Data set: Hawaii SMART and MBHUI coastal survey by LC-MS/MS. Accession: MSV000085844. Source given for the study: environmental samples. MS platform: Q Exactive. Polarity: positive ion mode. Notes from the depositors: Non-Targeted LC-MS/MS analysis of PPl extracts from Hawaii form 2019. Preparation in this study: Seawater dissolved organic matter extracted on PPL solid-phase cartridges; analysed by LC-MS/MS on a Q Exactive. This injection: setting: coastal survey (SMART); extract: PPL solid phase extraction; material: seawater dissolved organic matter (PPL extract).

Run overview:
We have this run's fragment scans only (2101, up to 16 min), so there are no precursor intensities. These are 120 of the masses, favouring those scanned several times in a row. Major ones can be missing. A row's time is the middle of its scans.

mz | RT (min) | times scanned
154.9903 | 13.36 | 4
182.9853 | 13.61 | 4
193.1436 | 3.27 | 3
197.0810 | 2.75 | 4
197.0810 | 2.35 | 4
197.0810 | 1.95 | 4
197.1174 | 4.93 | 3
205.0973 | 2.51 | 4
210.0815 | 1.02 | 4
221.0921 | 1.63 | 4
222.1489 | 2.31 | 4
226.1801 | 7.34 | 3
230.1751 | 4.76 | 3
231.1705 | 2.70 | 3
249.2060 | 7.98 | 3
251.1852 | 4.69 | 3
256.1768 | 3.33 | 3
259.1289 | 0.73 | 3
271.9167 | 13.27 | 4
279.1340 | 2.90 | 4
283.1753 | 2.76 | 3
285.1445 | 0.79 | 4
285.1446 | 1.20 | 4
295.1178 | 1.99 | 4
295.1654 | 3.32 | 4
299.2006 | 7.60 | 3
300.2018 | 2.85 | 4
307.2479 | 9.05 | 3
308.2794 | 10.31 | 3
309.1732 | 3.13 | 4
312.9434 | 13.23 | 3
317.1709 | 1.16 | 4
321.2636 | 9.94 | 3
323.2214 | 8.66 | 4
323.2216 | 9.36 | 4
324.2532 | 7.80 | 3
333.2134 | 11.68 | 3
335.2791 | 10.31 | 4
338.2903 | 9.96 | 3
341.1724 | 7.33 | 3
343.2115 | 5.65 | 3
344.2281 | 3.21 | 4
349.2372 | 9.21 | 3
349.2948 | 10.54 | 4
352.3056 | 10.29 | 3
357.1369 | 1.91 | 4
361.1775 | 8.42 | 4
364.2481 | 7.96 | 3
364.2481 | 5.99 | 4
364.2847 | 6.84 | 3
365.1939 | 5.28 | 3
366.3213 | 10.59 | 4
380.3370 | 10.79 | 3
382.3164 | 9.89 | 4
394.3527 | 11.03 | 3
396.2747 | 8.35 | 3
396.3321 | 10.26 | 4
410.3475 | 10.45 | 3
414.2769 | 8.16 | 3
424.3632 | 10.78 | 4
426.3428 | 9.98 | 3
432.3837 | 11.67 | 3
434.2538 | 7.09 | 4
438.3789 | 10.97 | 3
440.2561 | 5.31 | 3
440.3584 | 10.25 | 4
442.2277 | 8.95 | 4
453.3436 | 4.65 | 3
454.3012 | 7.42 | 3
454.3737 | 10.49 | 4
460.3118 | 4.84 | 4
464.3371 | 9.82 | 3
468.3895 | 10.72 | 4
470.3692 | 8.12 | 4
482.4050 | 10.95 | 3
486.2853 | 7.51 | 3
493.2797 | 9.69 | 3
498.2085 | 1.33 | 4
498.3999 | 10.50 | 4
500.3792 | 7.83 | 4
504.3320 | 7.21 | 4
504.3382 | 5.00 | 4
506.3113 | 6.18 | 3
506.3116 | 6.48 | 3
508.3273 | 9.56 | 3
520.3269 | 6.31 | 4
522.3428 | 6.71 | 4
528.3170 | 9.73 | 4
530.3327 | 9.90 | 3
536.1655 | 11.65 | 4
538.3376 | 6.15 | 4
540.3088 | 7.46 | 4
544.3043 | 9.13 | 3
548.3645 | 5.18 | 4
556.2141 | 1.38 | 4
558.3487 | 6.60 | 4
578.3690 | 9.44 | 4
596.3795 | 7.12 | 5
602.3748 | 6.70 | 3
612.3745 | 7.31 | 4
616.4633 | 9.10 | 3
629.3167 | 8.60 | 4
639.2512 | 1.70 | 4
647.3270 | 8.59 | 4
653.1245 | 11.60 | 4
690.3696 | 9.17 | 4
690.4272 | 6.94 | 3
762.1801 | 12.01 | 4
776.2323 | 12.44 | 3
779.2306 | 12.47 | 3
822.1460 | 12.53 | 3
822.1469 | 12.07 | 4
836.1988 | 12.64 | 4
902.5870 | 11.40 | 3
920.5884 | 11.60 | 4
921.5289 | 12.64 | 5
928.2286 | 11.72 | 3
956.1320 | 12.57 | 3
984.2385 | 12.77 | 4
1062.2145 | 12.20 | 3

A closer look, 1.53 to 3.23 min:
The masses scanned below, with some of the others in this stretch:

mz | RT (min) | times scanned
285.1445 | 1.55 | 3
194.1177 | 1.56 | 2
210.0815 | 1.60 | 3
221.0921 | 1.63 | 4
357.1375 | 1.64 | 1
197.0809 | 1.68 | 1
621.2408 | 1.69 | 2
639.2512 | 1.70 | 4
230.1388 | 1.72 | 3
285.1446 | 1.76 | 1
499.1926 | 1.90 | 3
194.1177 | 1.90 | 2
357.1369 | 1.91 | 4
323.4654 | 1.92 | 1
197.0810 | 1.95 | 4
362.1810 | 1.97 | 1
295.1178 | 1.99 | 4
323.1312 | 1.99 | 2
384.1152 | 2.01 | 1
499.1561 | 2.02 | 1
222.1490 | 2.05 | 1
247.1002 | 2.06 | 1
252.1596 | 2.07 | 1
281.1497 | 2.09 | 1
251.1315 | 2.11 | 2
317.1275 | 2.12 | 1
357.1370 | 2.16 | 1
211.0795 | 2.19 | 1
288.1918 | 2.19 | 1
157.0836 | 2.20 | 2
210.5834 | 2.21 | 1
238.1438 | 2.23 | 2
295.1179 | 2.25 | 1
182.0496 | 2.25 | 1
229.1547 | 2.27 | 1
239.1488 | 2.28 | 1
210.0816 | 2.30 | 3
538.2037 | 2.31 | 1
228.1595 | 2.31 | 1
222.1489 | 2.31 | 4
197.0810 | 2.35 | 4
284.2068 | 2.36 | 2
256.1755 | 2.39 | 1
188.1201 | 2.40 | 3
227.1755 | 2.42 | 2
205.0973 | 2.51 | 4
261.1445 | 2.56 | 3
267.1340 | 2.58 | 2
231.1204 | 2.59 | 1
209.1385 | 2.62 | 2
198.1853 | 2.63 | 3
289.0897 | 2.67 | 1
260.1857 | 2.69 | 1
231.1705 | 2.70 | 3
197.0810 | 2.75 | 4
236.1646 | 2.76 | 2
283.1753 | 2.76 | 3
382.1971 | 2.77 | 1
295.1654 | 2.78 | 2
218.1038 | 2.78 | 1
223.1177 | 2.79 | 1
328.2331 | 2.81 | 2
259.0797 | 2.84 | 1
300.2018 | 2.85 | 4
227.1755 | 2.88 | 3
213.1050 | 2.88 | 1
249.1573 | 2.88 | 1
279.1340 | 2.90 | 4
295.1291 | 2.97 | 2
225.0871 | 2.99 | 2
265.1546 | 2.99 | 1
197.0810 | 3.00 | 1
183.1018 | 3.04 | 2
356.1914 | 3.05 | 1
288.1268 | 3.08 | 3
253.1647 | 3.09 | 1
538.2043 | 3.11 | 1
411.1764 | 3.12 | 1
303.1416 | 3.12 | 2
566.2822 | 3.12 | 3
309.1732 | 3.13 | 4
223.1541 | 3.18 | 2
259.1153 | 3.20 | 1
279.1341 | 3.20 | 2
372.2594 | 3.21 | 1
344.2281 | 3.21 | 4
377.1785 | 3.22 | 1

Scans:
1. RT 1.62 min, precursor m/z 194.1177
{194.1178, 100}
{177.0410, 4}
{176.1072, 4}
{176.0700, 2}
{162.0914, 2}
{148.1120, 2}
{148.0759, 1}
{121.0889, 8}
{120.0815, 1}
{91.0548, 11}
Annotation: Ion C11H16NO2+, likely [M+H]+ of C11H15NO2; structure open. Estimated probability 0.86.

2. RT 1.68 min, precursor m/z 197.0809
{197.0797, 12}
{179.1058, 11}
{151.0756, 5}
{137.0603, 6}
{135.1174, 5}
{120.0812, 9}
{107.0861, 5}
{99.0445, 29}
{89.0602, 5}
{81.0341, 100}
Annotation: Peaks explained: 151.0756 C9H11O2+, 137.0603 C8H9O2+, 107.0861 C8H11+, 99.0445 C5H7O2+, 89.0602 C4H9O2+, 81.0341 C5H5O+. Composition C10H13O4+; not identified further. Estimated probability 1.00.

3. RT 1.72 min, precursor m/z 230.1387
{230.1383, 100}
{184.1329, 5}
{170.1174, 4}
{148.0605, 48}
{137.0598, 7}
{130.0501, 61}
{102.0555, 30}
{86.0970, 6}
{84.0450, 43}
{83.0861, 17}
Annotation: Assigned ions: 148.0605 C5H10NO4+, 137.0598 C8H9O2+, 130.0501 C5H8NO3+, 102.0555 C4H8NO2+, 84.0450 C4H6NO+, 83.0861 C6H11+. [M+H]+ of C11H19NO4, probably 2-(cyclohexylamino)pentanedioic acid, O=C(O)CCC(NC1CCCCC1)C(=O)O. Estimated probability 0.73. Class: Carboxylic acids and derivatives.
Ranked candidates for C11H19NO4 [M+H]+: 2-(cyclohexylamino)pentanedioic acid, O=C(O)CCC(NC1CCCCC1)C(=O)O 73%; other 27%

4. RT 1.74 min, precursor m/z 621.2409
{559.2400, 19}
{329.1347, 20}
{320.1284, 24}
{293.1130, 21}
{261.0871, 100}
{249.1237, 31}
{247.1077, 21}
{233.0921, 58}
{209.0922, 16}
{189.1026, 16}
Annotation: No confident match or formula.

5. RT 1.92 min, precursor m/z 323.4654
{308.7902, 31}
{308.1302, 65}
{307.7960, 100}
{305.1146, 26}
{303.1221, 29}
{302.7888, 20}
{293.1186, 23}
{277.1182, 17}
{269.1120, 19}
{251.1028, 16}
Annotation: Unassigned.

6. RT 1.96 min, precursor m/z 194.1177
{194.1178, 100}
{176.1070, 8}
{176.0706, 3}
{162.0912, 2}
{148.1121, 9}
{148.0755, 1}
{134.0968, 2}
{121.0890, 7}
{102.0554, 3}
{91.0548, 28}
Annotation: Fragments: 176.1070 C11H14NO+, 148.1121 C10H14N+, 102.0554 C4H8NO2+, 91.0548 C7H7+. Ion C11H16NO2+, likely [M+H]+ of C11H15NO2; structure open. Estimated probability 0.88.

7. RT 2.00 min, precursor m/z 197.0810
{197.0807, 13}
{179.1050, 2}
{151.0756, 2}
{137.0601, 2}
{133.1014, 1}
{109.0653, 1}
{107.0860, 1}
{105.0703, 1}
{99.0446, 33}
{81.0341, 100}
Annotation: Assigned product ions: 99.0446 C5H7O2+, 81.0341 C5H5O+. Composition C10H13O4+; not identified further. Estimated probability 0.99.

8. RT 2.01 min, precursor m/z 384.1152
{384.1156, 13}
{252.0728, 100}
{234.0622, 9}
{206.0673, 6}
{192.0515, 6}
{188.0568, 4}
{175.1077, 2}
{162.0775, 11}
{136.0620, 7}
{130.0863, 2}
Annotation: [M+H]+, C14H17N5O8, O=C(O)CC(Nc1ncnc2c1ncn2C1OC(CO)C(O)C1O)C(=O)O, S-N6-succinyladenosine [level 2] A positional isomer or stereoisomer could give the same spectrum. Class: Nucleosides, nucleotides, and analogues > Purine nucleosides.

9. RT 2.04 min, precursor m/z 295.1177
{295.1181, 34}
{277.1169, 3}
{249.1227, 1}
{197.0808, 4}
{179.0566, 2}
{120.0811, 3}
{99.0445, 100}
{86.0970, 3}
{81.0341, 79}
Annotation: Tentative composition C15H19O6+. Estimated probability 0.53.

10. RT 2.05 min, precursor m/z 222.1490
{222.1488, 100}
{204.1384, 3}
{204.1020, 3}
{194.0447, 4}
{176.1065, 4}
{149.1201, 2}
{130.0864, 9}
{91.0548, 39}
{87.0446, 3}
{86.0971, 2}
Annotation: Composition C13H20NO2+; not identified further. Estimated probability 1.00.

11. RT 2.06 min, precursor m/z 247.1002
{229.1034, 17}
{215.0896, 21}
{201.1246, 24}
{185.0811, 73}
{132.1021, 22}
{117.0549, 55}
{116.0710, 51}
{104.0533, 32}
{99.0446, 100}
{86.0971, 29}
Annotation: Small ions: 117.0549 C5H9O3+, 99.0446 C5H7O2+.

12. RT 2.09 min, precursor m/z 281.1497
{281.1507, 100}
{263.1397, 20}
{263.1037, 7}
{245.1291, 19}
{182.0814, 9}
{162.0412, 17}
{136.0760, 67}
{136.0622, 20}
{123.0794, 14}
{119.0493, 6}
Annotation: Ion C14H21N2O4+, likely [M+H]+ of C14H20N2O4; structure open. Estimated probability 0.93. Class: Carboxylic acids and derivatives.

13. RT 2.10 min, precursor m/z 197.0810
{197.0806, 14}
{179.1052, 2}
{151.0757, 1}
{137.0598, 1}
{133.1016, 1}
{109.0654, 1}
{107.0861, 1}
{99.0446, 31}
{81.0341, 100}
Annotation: Composition C10H13O4+; not identified further. Estimated probability 0.99.

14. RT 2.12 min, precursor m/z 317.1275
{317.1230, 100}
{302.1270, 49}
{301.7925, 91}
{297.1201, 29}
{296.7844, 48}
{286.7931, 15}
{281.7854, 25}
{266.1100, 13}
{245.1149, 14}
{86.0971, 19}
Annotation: Small ions: 86.0971 C5H12N+. Commonly read as 86.0971 (leucine or isoleucine immonium), though other structures fit.

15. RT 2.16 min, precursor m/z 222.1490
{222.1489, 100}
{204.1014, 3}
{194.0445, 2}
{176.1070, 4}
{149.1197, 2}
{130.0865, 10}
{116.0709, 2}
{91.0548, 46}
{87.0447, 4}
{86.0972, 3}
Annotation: Composition C13H20NO2+; not identified further. Estimated probability 1.00.

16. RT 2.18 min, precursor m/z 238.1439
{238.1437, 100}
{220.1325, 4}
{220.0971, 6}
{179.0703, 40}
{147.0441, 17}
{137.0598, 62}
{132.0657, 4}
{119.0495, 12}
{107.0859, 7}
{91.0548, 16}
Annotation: Fragments: 179.0703 C10H11O3+, 137.0598 C8H9O2+, 132.0657 C5H10NO3+, 119.0495 C8H7O+, 107.0859 C8H11+, 91.0548 C7H7+. Composition C13H20NO3+; not identified further. Estimated probability 0.99.

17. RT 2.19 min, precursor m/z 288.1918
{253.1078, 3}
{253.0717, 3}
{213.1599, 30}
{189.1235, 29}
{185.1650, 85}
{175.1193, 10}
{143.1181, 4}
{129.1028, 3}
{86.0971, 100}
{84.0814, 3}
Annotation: Ion C13H26N3O4+, likely [M+H]+ of C13H25N3O4; structure open. Estimated probability 0.98. Class: Polypeptides.

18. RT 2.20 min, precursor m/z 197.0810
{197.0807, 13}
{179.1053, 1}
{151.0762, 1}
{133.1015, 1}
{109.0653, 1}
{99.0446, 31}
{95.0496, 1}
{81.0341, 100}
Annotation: Fragments: 99.0446 C5H7O2+, 81.0341 C5H5O+. Composition C10H13O4+; not identified further. Estimated probability 0.99.

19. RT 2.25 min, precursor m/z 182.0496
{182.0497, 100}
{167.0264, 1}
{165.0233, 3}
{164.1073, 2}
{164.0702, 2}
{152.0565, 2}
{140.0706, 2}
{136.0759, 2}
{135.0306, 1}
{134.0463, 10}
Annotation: Assigned ions: 165.0233 C6H5N4S+, 134.0463 C5H4N5+. Ion C6H8N5S+, likely [M+H]+ of C6H7N5S; structure open. Estimated probability 0.99.
Ranked candidates for C6H7N5S [M+H]+: 6-Methylthioguanine, CSc1nc(N)nc2[nH]cnc12 36%; 2-methylsulfanyl-7H-purin-6-amine, CSc1nc(N)c2[nH]cnc2n1 8%; other 56%

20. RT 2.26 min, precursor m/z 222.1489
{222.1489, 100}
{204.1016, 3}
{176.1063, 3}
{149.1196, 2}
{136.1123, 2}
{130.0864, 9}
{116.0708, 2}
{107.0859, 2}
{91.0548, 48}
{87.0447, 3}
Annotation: Composition C13H20NO2+; not identified further. Estimated probability 1.00.

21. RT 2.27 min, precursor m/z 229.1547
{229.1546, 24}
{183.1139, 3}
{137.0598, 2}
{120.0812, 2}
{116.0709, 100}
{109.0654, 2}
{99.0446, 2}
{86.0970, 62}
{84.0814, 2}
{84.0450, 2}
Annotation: Fragments: 116.0709 C5H10NO2+, 86.0970 C5H12N+. Tentatively H-Ile-Pro-OH, CCC(C)C(N)C(=O)N1CCCC1C(=O)O or a related isomer (C11H20N2O3, [M+H]+). Estimated probability 0.50. Class: Carboxylic acids and derivatives.
Ranked candidates for C11H20N2O3 [M+H]+: H-Ile-Pro-OH, CCC(C)C(N)C(=O)N1CCCC1C(=O)O 18%; Leucylproline, CC(C)CC(N)C(=O)N1CCCC1C(=O)O 14%; other 68%

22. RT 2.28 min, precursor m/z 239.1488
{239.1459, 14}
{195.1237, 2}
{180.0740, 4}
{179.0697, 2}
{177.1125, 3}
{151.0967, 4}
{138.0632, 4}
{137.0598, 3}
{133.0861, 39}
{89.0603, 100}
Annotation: Composition C10H23O6+; not identified further. Estimated probability 1.00. Class: Organooxygen compounds.

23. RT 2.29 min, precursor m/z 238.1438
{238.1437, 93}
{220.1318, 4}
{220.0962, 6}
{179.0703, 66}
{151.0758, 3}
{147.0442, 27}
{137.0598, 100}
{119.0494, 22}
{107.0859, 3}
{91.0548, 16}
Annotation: Composition C13H20NO3+; not identified further. Estimated probability 0.99.

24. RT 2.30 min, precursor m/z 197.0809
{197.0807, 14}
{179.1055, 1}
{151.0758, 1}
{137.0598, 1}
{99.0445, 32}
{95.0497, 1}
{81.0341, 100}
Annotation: Fragment formulas: 99.0445 C5H7O2+, 81.0341 C5H5O+. Composition C10H13O4+; not identified further. Estimated probability 0.99.

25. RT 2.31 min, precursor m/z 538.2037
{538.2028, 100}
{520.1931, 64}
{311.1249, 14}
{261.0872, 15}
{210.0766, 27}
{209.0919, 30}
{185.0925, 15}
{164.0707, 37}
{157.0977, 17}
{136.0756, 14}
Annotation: Small ions: 157.0977 C7H13N2O2+, 136.0756 C8H10NO+. Commonly read as 136.0756 (tyrosine immonium), though other structures fit.

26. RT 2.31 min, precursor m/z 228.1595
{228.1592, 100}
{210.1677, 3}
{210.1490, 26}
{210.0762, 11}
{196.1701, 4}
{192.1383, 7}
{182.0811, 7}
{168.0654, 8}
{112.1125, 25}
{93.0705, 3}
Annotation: Composition C12H22NO3+; not identified further. Estimated probability 0.92.

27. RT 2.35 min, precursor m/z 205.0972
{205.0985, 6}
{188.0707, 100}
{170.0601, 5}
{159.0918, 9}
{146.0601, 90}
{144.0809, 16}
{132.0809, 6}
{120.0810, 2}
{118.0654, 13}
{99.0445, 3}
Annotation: Level 2: Tryptophan | C11H12N2O2 | [M+H]+ | OC(=O)C(N)Cc1c[nH]c2ccccc12 The isomer O=C(O)CNCc1c[nH]c2ccccc12 fits about as well.

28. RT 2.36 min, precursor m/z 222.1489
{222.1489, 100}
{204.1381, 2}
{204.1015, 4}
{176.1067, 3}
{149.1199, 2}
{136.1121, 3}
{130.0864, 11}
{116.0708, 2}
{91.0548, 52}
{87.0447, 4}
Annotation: Fragment formulas: 176.1067 C11H14NO+, 136.1121 C9H14N+, 130.0864 C6H12NO2+, 116.0708 C5H10NO2+, 91.0548 C7H7+, 87.0447 C4H7O2+. Composition C13H20NO2+; not identified further. Estimated probability 1.00.

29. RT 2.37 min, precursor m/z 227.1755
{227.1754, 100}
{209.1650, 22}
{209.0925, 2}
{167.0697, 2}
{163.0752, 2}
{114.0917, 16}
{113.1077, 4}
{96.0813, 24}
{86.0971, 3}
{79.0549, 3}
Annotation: Assigned ions: 209.1650 C12H21N2O+, 114.0917 C6H12NO+, 96.0813 C6H10N+. Composition C12H23N2O2+; not identified further. Estimated probability 1.00.

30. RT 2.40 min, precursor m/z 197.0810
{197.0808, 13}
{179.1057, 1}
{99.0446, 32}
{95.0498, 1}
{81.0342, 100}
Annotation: Composition C10H13O4+; not identified further. Estimated probability 0.99.

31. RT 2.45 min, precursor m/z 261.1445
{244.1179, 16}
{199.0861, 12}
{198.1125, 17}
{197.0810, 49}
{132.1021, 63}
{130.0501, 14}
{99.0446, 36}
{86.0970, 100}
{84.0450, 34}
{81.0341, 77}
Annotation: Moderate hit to gamma-Glutamylleucine, C(=O)(O)C(CC(C)C)N=C(O)CCC(N)C(=O)O; C11H20N2O5 as [M+H]+. The formula is firmer than the structure. Class: Carboxylic acids and derivatives.

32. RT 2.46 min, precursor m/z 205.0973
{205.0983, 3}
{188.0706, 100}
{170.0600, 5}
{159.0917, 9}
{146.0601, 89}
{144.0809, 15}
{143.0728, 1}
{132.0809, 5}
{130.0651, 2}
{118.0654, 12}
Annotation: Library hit: Tryptophan; C11H12N2O2; [M+H]+; C(N)(Cc1c[nH]c2ccccc12)C(=O)O. The spectrum does not separate it from O=C(O)CNCc1c[nH]c2ccccc12.

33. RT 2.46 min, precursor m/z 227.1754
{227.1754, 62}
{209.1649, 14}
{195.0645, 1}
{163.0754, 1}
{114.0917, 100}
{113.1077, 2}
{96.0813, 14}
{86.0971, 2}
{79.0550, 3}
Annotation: Assigned ions: 209.1649 C12H21N2O+, 114.0917 C6H12NO+, 96.0813 C6H10N+. Composition C12H23N2O2+; not identified further. Estimated probability 0.99.

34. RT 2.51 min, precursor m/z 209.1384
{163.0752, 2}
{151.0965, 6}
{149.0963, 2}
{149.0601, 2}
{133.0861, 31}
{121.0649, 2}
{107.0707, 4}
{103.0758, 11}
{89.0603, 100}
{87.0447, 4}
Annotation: Ion C9H21O5+, likely [M+H]+ of C9H20O5; structure open. Estimated probability 0.99. Class: Organooxygen compounds.

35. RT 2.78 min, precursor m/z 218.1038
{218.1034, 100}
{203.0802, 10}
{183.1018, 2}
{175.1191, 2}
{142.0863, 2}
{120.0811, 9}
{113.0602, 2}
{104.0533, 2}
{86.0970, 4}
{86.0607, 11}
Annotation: Assigned ions: 120.0811 C8H10N+, 86.0607 C4H8NO+. Tentative composition C10H12N5O+. Estimated probability 0.60.

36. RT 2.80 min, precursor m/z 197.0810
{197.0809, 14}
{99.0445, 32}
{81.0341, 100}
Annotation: Composition C10H13O4+; not identified further. Estimated probability 0.99.

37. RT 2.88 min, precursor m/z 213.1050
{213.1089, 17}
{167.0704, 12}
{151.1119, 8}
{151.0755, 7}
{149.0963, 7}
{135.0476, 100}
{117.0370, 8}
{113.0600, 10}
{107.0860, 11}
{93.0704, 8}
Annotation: Small ions: 151.1119 C10H15O+, 149.0963 C10H13O+, 107.0860 C8H11+, 93.0704 C7H9+.

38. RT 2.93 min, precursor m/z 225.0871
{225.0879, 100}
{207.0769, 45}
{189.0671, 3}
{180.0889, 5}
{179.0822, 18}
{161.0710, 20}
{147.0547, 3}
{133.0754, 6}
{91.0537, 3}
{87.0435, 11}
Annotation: Neutral losses: H2O to 207.0769, CH2O2 to 179.0822, CH2O2 + H2O to 161.0710. Ion C10H13N2O4+, likely [M+H]+ of C10H12N2O4; structure open. Estimated probability 0.90.

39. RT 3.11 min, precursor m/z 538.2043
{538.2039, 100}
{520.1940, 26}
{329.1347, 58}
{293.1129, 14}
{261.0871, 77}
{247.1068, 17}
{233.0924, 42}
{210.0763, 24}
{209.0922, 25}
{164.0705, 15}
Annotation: Neutral losses: H2O to 520.1940.

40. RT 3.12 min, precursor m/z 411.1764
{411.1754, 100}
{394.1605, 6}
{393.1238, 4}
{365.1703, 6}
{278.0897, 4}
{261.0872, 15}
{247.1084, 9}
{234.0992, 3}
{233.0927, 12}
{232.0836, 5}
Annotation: Tentative composition C19H27N2O8+. Estimated probability 0.59.
Ranked candidates for C19H26N2O8 [M+H]+: CC=C(C)C(=O)OCC1(O)CC(=NCC(=O)O)C(OC)=C(NC(=CC)C(=O)O)C1 (in silico) 13%; other 87%

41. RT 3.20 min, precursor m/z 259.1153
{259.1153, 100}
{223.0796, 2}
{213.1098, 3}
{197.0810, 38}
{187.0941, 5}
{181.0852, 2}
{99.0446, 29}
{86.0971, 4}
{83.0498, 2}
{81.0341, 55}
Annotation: Tentative composition C10H20NaO6+. Another ion of the same compound would help confirm this. Estimated probability 0.85.

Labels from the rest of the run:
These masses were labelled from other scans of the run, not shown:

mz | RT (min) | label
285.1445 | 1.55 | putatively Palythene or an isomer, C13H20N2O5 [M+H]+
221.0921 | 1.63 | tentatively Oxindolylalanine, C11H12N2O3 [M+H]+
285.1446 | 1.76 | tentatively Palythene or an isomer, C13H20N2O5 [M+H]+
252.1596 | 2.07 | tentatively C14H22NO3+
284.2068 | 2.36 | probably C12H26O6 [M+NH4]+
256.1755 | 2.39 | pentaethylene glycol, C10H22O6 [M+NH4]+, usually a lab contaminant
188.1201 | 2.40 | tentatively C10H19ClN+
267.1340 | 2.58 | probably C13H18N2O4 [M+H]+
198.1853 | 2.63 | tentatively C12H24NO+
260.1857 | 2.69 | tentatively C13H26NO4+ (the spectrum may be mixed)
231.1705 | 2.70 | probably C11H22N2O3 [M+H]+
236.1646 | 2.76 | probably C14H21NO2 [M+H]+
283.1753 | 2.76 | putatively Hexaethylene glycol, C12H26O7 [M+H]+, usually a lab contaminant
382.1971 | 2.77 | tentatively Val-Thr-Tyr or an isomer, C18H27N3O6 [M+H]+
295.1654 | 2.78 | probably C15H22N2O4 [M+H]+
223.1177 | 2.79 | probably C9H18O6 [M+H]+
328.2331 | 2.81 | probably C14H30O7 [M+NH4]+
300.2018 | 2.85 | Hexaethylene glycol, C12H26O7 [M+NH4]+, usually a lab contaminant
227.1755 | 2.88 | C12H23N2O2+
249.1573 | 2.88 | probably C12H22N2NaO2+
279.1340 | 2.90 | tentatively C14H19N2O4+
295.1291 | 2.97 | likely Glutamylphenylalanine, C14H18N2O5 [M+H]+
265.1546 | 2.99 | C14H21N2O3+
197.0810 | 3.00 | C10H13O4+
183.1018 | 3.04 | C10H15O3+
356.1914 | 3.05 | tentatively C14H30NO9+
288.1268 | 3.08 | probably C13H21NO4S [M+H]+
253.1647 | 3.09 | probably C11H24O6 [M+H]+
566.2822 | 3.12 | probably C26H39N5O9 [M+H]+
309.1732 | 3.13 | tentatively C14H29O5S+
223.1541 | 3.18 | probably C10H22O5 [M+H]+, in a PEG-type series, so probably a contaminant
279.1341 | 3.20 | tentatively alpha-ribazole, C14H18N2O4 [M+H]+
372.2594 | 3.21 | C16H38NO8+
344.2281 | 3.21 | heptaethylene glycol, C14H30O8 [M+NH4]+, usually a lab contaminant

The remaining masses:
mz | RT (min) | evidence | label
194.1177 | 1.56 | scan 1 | probably C11H15NO2 [M+H]+
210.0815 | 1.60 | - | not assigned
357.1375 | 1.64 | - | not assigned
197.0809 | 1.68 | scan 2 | C10H13O4+
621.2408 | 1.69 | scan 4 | not assigned
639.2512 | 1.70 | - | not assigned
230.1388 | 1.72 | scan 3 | likely 2-(cyclohexylamino)pentanedioic acid, C11H19NO4 [M+H]+
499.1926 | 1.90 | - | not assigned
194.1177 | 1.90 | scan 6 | probably C11H15NO2 [M+H]+
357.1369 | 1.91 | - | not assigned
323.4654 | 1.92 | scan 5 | not assigned
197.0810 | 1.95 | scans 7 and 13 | C10H13O4+
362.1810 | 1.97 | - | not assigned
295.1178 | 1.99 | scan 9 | tentatively C15H19O6+
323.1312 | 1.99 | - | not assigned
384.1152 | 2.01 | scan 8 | putatively S-N6-succinyladenosine, C14H17N5O8 [M+H]+
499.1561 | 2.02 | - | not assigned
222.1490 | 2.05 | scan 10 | C13H20NO2+
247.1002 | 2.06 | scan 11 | not assigned
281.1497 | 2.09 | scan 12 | probably C14H20N2O4 [M+H]+
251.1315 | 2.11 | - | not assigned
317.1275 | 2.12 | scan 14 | not assigned
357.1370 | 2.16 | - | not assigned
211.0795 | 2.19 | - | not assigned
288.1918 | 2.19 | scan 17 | probably C13H25N3O4 [M+H]+
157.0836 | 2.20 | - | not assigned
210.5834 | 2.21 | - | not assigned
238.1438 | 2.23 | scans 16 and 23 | C13H20NO3+
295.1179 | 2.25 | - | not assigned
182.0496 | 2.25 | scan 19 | probably C6H7N5S [M+H]+
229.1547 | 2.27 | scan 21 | tentatively H-Ile-Pro-OH or an isomer, C11H20N2O3 [M+H]+
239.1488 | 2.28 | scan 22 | C10H23O6+, in a PEG-type series, so probably a contaminant
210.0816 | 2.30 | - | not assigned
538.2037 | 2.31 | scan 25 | not assigned
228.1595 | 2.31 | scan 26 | C12H22NO3+
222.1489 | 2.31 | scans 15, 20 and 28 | C13H20NO2+
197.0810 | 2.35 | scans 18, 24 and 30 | C10H13O4+
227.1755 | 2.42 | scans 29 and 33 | C12H23N2O2+
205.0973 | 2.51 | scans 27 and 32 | putatively Tryptophan or an isomer, C11H12N2O2 [M+H]+
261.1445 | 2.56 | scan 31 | tentatively gamma-Glutamylleucine or an isomer, C11H20N2O5 [M+H]+
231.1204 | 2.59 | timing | probably [M+Na]+ of the molecule that gives 209.1385 (C9H20O5)
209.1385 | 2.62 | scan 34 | probably C9H20O5 [M+H]+
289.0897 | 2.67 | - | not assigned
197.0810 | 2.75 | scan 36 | C10H13O4+
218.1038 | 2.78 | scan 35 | tentatively C10H12N5O+
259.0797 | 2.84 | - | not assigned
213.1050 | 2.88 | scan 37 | not assigned
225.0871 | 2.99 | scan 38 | probably C10H12N2O4 [M+H]+
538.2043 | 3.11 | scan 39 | not assigned
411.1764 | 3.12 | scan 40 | tentatively C19H27N2O8+
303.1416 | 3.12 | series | likely a PEG-type polymer or detergent, in a series 44.026 Da apart in neutral mass
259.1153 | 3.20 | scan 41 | tentatively C10H20NaO6+, in a PEG-type series, so probably a contaminant
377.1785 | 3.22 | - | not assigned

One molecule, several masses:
- At 2.62 min, 2 masses probably come from one molecule, C9H20O5: 209.1385 [M+H]+ and 231.1204 [M+Na]+.